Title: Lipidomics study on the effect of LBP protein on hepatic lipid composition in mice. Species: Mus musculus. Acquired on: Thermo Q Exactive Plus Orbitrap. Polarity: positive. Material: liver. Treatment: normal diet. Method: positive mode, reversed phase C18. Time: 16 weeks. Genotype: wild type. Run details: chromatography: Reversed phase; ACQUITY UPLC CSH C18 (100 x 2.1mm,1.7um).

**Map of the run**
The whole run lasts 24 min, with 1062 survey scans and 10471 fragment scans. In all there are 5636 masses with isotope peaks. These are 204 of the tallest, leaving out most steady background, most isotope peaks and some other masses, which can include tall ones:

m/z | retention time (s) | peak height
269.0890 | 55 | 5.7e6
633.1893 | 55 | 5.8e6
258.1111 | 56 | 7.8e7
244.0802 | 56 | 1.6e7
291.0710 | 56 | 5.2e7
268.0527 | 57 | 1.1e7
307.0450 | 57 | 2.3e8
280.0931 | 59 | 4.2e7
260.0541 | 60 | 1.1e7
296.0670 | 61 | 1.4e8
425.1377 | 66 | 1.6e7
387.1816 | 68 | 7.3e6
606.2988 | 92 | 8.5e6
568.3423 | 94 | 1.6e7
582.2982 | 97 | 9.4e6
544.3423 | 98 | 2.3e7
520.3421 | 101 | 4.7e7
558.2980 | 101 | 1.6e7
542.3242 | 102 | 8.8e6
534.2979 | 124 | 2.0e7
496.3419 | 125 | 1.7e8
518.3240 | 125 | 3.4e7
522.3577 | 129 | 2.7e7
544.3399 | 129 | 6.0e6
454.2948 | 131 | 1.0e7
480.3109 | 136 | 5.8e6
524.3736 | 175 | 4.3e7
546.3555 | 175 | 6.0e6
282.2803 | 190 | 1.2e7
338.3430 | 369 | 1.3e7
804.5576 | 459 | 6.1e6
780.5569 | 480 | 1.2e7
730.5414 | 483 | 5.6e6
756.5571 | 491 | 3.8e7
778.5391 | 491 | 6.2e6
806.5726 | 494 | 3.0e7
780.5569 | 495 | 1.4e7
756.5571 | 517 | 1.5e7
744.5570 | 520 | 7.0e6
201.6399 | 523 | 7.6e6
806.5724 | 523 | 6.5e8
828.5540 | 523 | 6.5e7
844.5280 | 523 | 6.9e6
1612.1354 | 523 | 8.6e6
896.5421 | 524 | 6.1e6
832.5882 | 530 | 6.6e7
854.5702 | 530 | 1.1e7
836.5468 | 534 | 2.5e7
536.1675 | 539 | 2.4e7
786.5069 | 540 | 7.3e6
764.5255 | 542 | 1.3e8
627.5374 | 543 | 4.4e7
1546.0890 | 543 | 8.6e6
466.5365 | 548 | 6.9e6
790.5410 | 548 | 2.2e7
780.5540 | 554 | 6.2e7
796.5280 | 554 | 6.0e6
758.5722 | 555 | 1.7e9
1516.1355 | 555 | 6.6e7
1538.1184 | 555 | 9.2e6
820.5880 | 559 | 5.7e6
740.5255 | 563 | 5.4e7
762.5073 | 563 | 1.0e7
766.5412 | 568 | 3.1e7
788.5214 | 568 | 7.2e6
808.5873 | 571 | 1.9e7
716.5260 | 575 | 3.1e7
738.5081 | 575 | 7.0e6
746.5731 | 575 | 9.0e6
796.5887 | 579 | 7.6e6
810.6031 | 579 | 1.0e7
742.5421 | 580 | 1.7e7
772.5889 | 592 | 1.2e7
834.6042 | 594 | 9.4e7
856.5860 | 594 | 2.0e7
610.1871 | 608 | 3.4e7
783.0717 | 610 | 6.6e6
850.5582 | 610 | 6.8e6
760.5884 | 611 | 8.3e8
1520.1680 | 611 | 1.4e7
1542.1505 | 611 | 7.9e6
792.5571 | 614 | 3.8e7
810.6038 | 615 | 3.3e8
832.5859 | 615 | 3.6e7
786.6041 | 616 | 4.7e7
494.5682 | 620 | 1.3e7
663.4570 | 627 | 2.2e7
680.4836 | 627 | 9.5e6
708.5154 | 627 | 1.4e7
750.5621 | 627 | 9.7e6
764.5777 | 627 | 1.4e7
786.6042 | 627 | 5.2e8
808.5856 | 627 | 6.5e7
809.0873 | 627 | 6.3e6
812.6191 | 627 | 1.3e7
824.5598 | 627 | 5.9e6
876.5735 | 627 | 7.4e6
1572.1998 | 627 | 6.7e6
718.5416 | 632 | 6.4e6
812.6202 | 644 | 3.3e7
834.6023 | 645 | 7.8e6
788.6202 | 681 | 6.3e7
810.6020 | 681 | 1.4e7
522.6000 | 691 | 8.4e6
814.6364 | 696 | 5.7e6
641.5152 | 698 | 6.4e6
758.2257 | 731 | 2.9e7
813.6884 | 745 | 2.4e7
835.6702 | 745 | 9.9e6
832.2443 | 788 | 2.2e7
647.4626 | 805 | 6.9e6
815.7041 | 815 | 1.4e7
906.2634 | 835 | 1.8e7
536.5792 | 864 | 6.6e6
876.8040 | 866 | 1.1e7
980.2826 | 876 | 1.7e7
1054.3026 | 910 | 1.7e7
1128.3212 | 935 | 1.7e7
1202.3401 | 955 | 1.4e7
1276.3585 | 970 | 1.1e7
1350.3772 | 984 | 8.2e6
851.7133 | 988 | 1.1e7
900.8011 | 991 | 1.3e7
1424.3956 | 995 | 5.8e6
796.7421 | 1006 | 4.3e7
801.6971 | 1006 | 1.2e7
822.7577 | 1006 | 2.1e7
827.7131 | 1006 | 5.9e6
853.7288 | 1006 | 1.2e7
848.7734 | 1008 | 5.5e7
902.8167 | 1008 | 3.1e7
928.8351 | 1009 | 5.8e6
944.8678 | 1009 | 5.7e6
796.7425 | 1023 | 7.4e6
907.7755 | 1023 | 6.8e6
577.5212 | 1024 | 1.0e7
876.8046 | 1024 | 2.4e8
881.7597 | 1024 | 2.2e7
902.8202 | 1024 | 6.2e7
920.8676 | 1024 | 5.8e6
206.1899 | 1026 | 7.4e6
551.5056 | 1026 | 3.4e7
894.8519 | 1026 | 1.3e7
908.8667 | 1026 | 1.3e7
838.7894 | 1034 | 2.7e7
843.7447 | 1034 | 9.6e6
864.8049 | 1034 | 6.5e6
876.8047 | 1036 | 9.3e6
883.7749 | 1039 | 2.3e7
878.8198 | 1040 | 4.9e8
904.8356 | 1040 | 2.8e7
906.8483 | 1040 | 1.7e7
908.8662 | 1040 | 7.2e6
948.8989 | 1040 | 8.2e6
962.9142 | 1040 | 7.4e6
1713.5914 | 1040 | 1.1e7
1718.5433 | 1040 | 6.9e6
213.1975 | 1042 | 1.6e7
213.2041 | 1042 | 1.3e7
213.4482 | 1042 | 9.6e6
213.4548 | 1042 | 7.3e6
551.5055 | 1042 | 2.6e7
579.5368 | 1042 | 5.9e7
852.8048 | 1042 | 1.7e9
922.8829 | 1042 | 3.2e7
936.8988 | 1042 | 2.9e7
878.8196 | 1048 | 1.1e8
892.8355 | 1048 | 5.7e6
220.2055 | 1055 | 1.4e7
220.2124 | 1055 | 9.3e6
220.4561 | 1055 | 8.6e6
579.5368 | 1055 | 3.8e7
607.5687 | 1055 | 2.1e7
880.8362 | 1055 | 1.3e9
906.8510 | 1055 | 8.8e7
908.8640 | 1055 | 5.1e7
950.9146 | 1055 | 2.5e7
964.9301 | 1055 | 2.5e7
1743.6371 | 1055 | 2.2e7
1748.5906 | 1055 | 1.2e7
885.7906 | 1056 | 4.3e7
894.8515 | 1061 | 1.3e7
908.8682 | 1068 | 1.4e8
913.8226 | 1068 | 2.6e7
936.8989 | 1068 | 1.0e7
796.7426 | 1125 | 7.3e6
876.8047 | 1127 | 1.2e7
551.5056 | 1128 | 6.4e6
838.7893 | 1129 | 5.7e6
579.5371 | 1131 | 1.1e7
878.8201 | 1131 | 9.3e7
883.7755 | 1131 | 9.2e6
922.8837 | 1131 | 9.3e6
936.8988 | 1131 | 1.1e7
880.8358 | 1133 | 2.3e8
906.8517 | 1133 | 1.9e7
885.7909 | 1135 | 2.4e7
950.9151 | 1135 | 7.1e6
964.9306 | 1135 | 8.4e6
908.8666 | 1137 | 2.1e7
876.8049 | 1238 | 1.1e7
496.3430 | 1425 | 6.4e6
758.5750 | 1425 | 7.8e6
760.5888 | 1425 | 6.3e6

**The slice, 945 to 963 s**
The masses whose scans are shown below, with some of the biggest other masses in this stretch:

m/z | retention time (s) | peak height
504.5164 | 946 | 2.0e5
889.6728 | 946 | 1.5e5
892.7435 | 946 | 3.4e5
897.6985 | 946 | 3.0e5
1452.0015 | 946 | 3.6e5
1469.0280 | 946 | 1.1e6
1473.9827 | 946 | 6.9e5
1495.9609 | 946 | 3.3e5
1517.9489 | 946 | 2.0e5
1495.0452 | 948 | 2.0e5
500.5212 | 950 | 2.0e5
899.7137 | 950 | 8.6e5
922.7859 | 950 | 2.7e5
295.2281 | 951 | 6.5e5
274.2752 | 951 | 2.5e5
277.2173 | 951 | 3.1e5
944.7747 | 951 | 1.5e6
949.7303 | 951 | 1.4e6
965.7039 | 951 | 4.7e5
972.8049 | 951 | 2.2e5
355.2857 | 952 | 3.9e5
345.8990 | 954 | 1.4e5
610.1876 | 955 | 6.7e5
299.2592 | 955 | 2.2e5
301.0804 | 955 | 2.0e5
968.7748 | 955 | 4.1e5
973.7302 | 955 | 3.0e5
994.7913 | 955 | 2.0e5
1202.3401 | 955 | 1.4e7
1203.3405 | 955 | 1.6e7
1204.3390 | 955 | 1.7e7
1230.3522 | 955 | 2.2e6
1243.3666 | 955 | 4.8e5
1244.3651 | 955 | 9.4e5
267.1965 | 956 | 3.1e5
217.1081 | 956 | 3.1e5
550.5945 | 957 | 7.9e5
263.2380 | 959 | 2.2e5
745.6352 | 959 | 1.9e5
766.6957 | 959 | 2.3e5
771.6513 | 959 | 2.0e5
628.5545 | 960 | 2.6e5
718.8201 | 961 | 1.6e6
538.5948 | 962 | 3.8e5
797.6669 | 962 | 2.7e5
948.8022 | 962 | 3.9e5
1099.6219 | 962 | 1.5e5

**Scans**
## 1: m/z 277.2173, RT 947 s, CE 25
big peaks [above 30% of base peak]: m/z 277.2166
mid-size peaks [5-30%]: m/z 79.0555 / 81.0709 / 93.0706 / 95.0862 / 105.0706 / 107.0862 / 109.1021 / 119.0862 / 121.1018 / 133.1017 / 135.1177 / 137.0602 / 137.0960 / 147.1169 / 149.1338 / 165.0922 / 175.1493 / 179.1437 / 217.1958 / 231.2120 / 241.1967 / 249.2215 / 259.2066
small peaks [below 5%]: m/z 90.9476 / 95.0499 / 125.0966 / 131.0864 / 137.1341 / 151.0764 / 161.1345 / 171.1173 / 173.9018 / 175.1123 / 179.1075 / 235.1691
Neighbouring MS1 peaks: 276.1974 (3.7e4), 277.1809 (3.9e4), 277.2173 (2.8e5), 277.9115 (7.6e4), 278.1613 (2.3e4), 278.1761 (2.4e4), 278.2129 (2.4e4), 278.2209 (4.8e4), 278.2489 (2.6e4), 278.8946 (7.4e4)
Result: Losses from the precursor: H2O to 259.2066, 2 H2O to 241.1967, CH2O2 to 231.2120, C2H4O2 to 217.1958. Fragments with one fitting formula: 149.1338 C11H17+, 137.1341 C10H17+, 135.1177 C10H15+, 131.0864 C10H11+, 121.1018 C9H13+, 119.0862 C9H11+, 109.1021 C8H13+, 107.0862 C8H11+, 105.0706 C8H9+, 95.0862 C7H11+, 95.0499 C6H7O+, 93.0706 C7H9+, 81.0709 C6H9+, 79.0555 C6H7+.

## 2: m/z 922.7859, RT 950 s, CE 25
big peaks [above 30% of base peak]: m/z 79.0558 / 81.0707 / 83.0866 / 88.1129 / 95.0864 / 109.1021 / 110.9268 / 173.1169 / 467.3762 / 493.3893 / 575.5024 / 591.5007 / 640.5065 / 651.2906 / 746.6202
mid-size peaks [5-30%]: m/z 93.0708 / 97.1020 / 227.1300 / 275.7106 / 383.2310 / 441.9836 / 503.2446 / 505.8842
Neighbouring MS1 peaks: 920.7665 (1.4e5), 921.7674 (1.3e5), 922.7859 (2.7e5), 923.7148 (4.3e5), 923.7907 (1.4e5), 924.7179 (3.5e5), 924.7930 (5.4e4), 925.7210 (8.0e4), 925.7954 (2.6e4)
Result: Composition C59H104NO6+; not identified further. A better scan would help confirm this.

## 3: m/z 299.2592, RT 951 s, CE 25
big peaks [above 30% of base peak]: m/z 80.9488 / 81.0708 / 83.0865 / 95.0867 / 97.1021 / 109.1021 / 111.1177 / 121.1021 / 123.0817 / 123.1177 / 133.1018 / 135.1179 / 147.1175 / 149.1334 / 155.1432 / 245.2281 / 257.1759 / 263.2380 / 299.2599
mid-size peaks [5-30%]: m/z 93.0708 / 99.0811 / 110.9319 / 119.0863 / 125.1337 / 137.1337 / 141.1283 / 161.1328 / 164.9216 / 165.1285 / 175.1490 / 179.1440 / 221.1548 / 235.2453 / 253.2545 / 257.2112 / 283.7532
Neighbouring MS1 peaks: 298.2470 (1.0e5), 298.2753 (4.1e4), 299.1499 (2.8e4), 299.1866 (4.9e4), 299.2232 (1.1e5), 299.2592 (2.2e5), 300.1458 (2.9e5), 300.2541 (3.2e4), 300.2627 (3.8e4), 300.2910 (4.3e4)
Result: Ion C18H35O3+, likely [M+H]+ of C18H34O3; structure open. The spectrum may be mixed.
Assigned peaks:
- 81.0708: C6H9+
- 83.0865: C6H11+
- 93.0708: C7H9+
- 95.0867: C7H11+
- 97.1021: C7H13+
- 99.0811: C6H11O+
- 109.1021: C8H13+
- 111.1177: C8H15+
- 119.0863: C9H11+
- 121.1021: C9H13+
- 123.0817: C8H11O+
- 123.1177: C9H15+
- 125.1337: C9H17+
- 133.1018: C10H13+
- 135.1179: C10H15+
- 137.1337: C10H17+
- 141.1283: C9H17O+
- 147.1175: C11H15+
- 149.1334: C11H17+
- 245.2281: C18H29+
- 253.2545: C17H33O+
- 299.2599: C18H35O3+ precursor
Structure candidates for C18H34O3 [M+H]+, most likely first:
- 11% FA 18:1+1O, CCCCCCCCC1OC1CCCCCCCC(=O)O
- 5% 10-Oxooctadecanoic acid, CCCCCCCCC(=O)CCCCCCCCC(=O)O
- 4% 12-Oxooctadecanoic acid, CCCCCCC(=O)CCCCCCCCCCC(=O)O
- 80% other

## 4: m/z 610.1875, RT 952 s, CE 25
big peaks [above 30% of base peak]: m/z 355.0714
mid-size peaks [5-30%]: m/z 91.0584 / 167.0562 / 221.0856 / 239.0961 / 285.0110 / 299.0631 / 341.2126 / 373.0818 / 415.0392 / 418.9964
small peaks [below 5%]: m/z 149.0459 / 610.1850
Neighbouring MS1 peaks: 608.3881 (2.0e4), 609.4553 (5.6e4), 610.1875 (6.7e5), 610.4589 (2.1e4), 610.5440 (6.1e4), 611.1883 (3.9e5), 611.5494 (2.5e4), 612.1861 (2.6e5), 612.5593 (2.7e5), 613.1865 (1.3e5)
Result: Likely siloxane background ion.

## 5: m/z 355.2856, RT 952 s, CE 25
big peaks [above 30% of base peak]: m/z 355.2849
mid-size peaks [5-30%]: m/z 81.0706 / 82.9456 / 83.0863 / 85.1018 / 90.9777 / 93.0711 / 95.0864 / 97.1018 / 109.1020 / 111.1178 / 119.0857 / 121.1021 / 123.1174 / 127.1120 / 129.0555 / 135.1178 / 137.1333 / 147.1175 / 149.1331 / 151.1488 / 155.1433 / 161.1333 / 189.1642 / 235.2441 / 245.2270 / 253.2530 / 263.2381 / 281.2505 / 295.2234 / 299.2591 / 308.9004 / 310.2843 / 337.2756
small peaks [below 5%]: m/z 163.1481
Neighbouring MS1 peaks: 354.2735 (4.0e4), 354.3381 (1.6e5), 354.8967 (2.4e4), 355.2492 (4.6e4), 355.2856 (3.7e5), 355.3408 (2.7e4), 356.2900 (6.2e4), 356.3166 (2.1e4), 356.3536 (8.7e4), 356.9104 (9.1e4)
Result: Tentative: MG 18:2 (C21H38O4, [M+H]+). Class: monoacylglycerol.
Assigned peaks:
- 81.0706: C6H9+
- 83.0863: C6H11+
- 85.1018: C6H13+
- 93.0711: C7H9+
- 95.0864: C7H11+
- 97.1018: C7H13+
- 109.1020: C8H13+
- 111.1178: C8H15+
- 119.0857: C9H11+
- 121.1021: C9H13+
- 123.1174: C9H15+
- 135.1178: C10H15+
- 137.1333: C10H17+
- 147.1175: C11H15+
- 149.1331: C11H17+
- 151.1488: C11H19+
- 161.1333: C12H17+
- 337.2756: C21H37O3+
- 355.2849: C21H39O4+ precursor

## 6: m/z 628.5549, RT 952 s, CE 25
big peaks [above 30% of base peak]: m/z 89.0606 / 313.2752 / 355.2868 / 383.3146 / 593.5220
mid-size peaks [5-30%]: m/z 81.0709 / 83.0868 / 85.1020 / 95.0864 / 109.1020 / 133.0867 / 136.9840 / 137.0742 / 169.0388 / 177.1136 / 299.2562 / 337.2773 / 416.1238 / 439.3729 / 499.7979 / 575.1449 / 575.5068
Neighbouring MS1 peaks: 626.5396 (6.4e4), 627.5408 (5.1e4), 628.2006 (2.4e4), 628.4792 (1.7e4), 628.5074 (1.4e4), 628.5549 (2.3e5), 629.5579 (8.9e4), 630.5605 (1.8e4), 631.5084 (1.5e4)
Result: Ion C37H74NO6+, likely [M+NH4]+ of C37H70O6; structure open. Likely class: Glycerolipids.
Assigned peaks:
- 81.0709: C6H9+
- 83.0868: C6H11+
- 85.1020: C6H13+
- 95.0864: C7H11+
- 109.1020: C8H13+
- 313.2752: C19H37O3+
- 337.2773: C21H37O3+
- 355.2868: C21H39O4+
- 575.5068: C37H67O4+

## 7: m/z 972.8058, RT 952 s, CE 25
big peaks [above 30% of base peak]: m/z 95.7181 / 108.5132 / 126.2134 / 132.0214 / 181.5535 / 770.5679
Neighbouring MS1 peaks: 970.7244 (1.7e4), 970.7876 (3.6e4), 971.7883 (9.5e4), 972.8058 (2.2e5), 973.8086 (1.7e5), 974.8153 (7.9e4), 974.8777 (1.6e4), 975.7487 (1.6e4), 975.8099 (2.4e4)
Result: Composition C63H106NO6+; not identified further. A better scan would help confirm this. Much of the strong signal is not assigned to this ion.

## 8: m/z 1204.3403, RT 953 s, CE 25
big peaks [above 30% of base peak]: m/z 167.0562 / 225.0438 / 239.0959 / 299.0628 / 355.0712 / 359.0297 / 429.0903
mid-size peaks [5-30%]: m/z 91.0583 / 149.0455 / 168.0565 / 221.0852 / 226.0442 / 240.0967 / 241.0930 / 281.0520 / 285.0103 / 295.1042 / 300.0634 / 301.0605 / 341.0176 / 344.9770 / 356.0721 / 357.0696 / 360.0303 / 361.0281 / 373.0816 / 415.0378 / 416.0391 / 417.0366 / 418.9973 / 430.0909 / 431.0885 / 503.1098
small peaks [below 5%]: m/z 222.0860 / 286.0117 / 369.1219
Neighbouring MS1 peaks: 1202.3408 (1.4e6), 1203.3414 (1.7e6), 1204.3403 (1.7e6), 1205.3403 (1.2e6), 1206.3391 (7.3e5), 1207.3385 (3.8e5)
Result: Likely siloxane background ion.

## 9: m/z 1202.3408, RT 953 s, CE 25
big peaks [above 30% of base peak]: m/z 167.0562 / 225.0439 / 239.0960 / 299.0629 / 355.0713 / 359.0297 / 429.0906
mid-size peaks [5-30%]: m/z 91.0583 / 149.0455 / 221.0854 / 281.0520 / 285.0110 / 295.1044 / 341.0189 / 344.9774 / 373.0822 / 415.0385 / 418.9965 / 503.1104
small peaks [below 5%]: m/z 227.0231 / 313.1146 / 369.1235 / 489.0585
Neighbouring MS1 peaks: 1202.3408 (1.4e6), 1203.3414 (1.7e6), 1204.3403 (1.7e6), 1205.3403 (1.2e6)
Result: Likely siloxane background ion.

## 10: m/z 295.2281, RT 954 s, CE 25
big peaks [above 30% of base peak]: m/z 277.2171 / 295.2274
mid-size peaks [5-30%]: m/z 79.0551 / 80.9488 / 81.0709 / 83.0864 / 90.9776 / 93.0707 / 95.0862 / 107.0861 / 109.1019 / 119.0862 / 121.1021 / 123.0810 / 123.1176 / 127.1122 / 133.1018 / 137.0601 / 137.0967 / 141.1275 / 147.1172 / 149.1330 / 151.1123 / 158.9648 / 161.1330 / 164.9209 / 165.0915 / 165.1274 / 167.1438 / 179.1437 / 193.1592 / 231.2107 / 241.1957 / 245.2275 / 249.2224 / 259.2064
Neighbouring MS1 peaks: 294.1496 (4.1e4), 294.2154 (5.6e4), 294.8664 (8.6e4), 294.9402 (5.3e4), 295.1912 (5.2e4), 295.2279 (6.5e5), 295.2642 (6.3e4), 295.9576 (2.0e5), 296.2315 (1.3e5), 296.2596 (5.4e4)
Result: Losses from the precursor: CH2O2 to 249.2224. Fragments with one fitting formula: 133.1018 C10H13+, 123.1176 C9H15+, 121.1021 C9H13+, 119.0862 C9H11+, 109.1019 C8H13+, 107.0861 C8H11+, 95.0862 C7H11+, 93.0707 C7H9+, 83.0864 C6H11+, 81.0709 C6H9+, 79.0551 C6H7+.

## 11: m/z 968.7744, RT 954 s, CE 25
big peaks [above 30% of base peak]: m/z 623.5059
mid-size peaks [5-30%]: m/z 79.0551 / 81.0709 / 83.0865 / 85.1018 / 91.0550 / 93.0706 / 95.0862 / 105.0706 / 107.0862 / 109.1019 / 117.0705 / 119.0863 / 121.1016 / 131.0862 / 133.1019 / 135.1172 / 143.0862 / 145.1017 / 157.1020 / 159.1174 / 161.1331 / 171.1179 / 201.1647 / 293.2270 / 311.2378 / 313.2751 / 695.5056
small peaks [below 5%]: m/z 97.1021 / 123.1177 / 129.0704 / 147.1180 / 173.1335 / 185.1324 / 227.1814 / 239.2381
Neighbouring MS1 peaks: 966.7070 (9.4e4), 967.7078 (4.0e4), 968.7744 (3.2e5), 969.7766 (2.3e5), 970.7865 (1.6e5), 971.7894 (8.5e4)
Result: Level 3: TG 60:12 | C63H98O6 | [M+NH4]+. Only the total of carbons and double bonds is known.
Assigned peaks:
- 79.0551: C6H7+
- 81.0709: C6H9+
- 83.0865: C6H11+
- 85.1018: C6H13+
- 91.0550: C7H7+
- 93.0706: C7H9+
- 95.0862: C7H11+
- 97.1021: C7H13+
- 105.0706: C8H9+
- 107.0862: C8H11+
- 109.1019: C8H13+
- 117.0705: C9H9+
- 119.0863: C9H11+
- 121.1016: C9H13+
- 129.0704: C10H9+
- 131.0862: C10H11+
- 133.1019: C10H13+
- 135.1172: C10H15+
- 143.0862: C11H11+
- 145.1017: C11H13+
- 147.1180: C11H15+
- 157.1020: C12H13+
- 159.1174: C12H15+
- 161.1331: C12H17+
- 171.1179: C13H15+
- 173.1335: C13H17+
- 201.1647: C15H21+
- 239.2381: C16H31O+

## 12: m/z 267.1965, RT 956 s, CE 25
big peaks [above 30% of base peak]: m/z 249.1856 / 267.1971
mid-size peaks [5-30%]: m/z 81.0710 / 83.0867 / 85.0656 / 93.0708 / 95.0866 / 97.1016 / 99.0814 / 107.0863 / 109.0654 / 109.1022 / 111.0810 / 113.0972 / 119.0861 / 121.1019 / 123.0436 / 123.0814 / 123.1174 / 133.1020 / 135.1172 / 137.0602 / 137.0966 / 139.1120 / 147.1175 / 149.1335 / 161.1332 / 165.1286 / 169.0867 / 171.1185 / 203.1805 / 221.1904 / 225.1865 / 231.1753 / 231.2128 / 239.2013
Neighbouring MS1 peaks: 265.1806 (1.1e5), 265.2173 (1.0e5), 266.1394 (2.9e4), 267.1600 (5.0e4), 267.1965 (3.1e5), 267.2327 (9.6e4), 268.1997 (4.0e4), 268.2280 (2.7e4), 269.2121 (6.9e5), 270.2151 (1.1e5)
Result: Composition C16H27O3+; not identified further.
Assigned peaks:
- 81.0710: C6H9+
- 83.0867: C6H11+
- 85.0656: C5H9O+
- 93.0708: C7H9+
- 95.0866: C7H11+
- 97.1016: C7H13+
- 99.0814: C6H11O+
- 107.0863: C8H11+
- 109.0654: C7H9O+
- 109.1022: C8H13+
- 111.0810: C7H11O+
- 113.0972: C7H13O+
- 119.0861: C9H11+
- 121.1019: C9H13+
- 123.0814: C8H11O+
- 123.1174: C9H15+
- 133.1020: C10H13+
- 135.1172: C10H15+
- 137.0602: C8H9O2+
- 137.0966: C9H13O+
- 139.1120: C9H15O+
- 147.1175: C11H15+
- 149.1335: C11H17+
- 161.1332: C12H17+
- 165.1286: C11H17O+
- 169.0867: C9H13O3+
- 171.1185: C13H15+
- 203.1805: C15H23+
- 225.1865: C14H25O2+
- 267.1971: C16H27O3+ precursor

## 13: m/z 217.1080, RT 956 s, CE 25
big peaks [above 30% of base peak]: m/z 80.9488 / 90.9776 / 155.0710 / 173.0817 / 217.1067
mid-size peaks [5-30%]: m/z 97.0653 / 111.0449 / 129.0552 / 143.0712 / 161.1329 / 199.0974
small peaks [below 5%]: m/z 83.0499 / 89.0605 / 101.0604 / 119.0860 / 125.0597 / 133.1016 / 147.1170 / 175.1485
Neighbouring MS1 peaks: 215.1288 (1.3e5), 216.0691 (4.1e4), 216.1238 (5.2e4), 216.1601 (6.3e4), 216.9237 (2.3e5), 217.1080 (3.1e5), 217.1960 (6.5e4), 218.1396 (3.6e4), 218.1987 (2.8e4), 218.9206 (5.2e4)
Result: Fragments with one fitting formula: 143.0712 C7H11O3+, 111.0449 C6H7O2+, 97.0653 C6H9O+.

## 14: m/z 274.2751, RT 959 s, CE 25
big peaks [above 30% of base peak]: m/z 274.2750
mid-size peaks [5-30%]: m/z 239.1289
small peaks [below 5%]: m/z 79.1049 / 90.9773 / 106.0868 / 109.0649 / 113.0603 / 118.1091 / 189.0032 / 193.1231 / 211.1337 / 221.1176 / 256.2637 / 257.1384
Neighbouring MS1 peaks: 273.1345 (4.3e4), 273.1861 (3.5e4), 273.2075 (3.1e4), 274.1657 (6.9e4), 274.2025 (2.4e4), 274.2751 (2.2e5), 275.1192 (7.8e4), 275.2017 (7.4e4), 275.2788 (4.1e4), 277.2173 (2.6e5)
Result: Best ion formula, uncertain: C16H36NO2+.

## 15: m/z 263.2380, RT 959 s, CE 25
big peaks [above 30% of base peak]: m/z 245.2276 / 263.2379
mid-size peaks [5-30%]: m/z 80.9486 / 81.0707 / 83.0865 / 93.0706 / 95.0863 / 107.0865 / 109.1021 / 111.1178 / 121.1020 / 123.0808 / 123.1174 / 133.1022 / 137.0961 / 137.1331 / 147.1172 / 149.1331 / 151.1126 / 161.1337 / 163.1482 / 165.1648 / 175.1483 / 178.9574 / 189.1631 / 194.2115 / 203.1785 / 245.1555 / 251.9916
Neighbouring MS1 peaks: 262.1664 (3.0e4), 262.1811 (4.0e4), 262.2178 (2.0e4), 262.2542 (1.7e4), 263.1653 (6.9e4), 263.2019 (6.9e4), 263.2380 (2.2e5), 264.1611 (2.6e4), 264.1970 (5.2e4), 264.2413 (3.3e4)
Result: A weak lead: FA 18:2, C18H32O2, [M+H-H2O]+.
Assigned peaks:
- 81.0707: C6H9+
- 83.0865: C6H11+
- 93.0706: C7H9+
- 95.0863: C7H11+
- 107.0865: C8H11+
- 109.1021: C8H13+
- 111.1178: C8H15+
- 121.1020: C9H13+
- 123.0808: C8H11O+
- 123.1174: C9H15+
- 133.1022: C10H13+
- 137.1331: C10H17+
- 147.1172: C11H15+
- 149.1331: C11H17+
- 151.1126: C10H15O+
- 161.1337: C12H17+
- 165.1648: C12H21+
- 245.2276: C18H29+
- 263.2379: C18H31O+ precursor

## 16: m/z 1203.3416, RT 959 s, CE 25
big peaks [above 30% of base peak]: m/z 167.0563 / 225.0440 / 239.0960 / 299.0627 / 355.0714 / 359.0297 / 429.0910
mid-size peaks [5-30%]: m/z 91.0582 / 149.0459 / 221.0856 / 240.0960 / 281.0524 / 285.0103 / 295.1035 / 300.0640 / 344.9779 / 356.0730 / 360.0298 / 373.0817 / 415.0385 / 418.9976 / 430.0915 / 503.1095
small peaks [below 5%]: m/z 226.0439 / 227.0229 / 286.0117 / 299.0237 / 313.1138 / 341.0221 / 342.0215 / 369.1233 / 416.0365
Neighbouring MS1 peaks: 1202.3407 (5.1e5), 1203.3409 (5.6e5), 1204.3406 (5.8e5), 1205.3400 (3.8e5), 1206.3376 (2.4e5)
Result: Likely siloxane background ion.

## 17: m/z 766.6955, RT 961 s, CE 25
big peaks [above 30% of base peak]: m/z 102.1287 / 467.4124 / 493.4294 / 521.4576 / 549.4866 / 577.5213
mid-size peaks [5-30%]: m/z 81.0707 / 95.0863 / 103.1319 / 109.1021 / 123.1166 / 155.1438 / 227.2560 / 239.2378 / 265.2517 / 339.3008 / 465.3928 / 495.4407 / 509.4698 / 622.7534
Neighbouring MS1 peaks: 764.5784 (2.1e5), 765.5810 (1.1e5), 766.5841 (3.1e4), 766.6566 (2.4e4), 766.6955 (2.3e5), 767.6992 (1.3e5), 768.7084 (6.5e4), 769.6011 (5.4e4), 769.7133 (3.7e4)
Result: Composition C47H92NO6+; not identified further. Likely class: Glycerolipids.
Assigned peaks:
- 81.0707: C6H9+
- 95.0863: C7H11+
- 109.1021: C8H13+
- 155.1438: C10H19O+
- 467.4124: C29H55O4+
- 493.4294: C31H57O4+

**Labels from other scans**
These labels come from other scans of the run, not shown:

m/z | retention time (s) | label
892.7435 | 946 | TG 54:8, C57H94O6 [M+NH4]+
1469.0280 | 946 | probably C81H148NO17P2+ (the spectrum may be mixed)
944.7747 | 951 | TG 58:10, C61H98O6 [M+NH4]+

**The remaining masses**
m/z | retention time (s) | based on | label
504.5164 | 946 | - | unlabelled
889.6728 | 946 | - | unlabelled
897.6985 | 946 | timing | probably [M+Na]+ of the molecule that gives 892.7435 (TG 54:8)
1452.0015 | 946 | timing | probably [M+H]+ of the molecule that gives 1469.0280 (C81H144O17P2)
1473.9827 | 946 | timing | probably [M+Na]+ of the molecule that gives 1469.0280 (C81H144O17P2)
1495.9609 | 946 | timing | probably [M+2Na-H]+ of the molecule that gives 1469.0280 (C81H144O17P2)
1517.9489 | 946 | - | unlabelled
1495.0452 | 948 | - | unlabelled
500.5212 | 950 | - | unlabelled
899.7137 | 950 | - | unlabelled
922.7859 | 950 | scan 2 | probably C59H104NO6+
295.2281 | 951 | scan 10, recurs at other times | unlabelled (perhaps background, or a peak's tail)
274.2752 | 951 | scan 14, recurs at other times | tentatively C16H36NO2+ (perhaps background, or a peak's tail)
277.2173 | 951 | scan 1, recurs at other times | unlabelled (perhaps background, or a peak's tail)
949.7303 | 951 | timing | probably [M+Na]+ of the molecule that gives 944.7747 (TG 58:10)
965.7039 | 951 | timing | probably [M+K]+ of the molecule that gives 944.7747 (TG 58:10)
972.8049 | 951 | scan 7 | probably C63H106NO6+ (the spectrum may be mixed)
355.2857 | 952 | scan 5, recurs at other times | tentatively MG 18:2 or an isomer, C21H38O4 [M+H]+ (perhaps background, or a peak's tail)
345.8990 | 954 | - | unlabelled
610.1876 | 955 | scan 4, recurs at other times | probably a siloxane background ion (perhaps background, or a peak's tail)
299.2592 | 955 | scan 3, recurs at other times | probably C18H34O3 [M+H]+ (the spectrum may be mixed) (perhaps background, or a peak's tail)
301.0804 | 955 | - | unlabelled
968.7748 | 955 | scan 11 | TG 60:12, C63H98O6 [M+NH4]+
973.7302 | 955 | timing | probably [M+Na]+ of the molecule that gives 968.7748 (TG 60:12)
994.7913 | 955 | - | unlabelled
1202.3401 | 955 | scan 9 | probably a siloxane background ion
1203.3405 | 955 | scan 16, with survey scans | probably an isotope peak of 1202.3401
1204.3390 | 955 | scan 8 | probably a siloxane background ion
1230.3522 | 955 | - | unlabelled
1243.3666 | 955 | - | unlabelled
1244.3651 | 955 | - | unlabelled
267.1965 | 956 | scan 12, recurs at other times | C16H27O3+ (perhaps background, or a peak's tail)
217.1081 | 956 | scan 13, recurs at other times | unlabelled (perhaps background, or a peak's tail)
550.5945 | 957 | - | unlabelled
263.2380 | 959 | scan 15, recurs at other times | tentatively FA 18:2, C18H32O2 [M+H-H2O]+ (perhaps background, or a peak's tail)
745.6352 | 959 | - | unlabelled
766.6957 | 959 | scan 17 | C47H92NO6+
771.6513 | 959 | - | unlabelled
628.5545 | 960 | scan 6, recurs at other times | probably C37H70O6 [M+NH4]+ (perhaps background, or a peak's tail)
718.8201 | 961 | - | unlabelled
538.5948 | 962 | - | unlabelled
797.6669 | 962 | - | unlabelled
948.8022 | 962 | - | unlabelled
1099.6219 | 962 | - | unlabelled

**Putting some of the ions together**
- At 946 s, 2 masses probably come from one molecule, TG 54:8 (C57H94O6): 892.7435 [M+NH4]+ and 897.6985 [M+Na]+.
- At 946 s, 4 masses probably come from one molecule, C81H144O17P2: 1469.0280 [M+NH4]+, 1452.0015 [M+H]+, 1473.9827 [M+Na]+ and 1495.9609 [M+2Na-H]+.
- At 951 s, 3 masses probably come from one molecule, TG 58:10 (C61H98O6): 944.7747 [M+NH4]+, 949.7303 [M+Na]+ and 965.7039 [M+K]+.
- At 955 s, 2 masses probably come from one molecule, TG 60:12 (C63H98O6): 968.7748 [M+NH4]+ and 973.7302 [M+Na]+.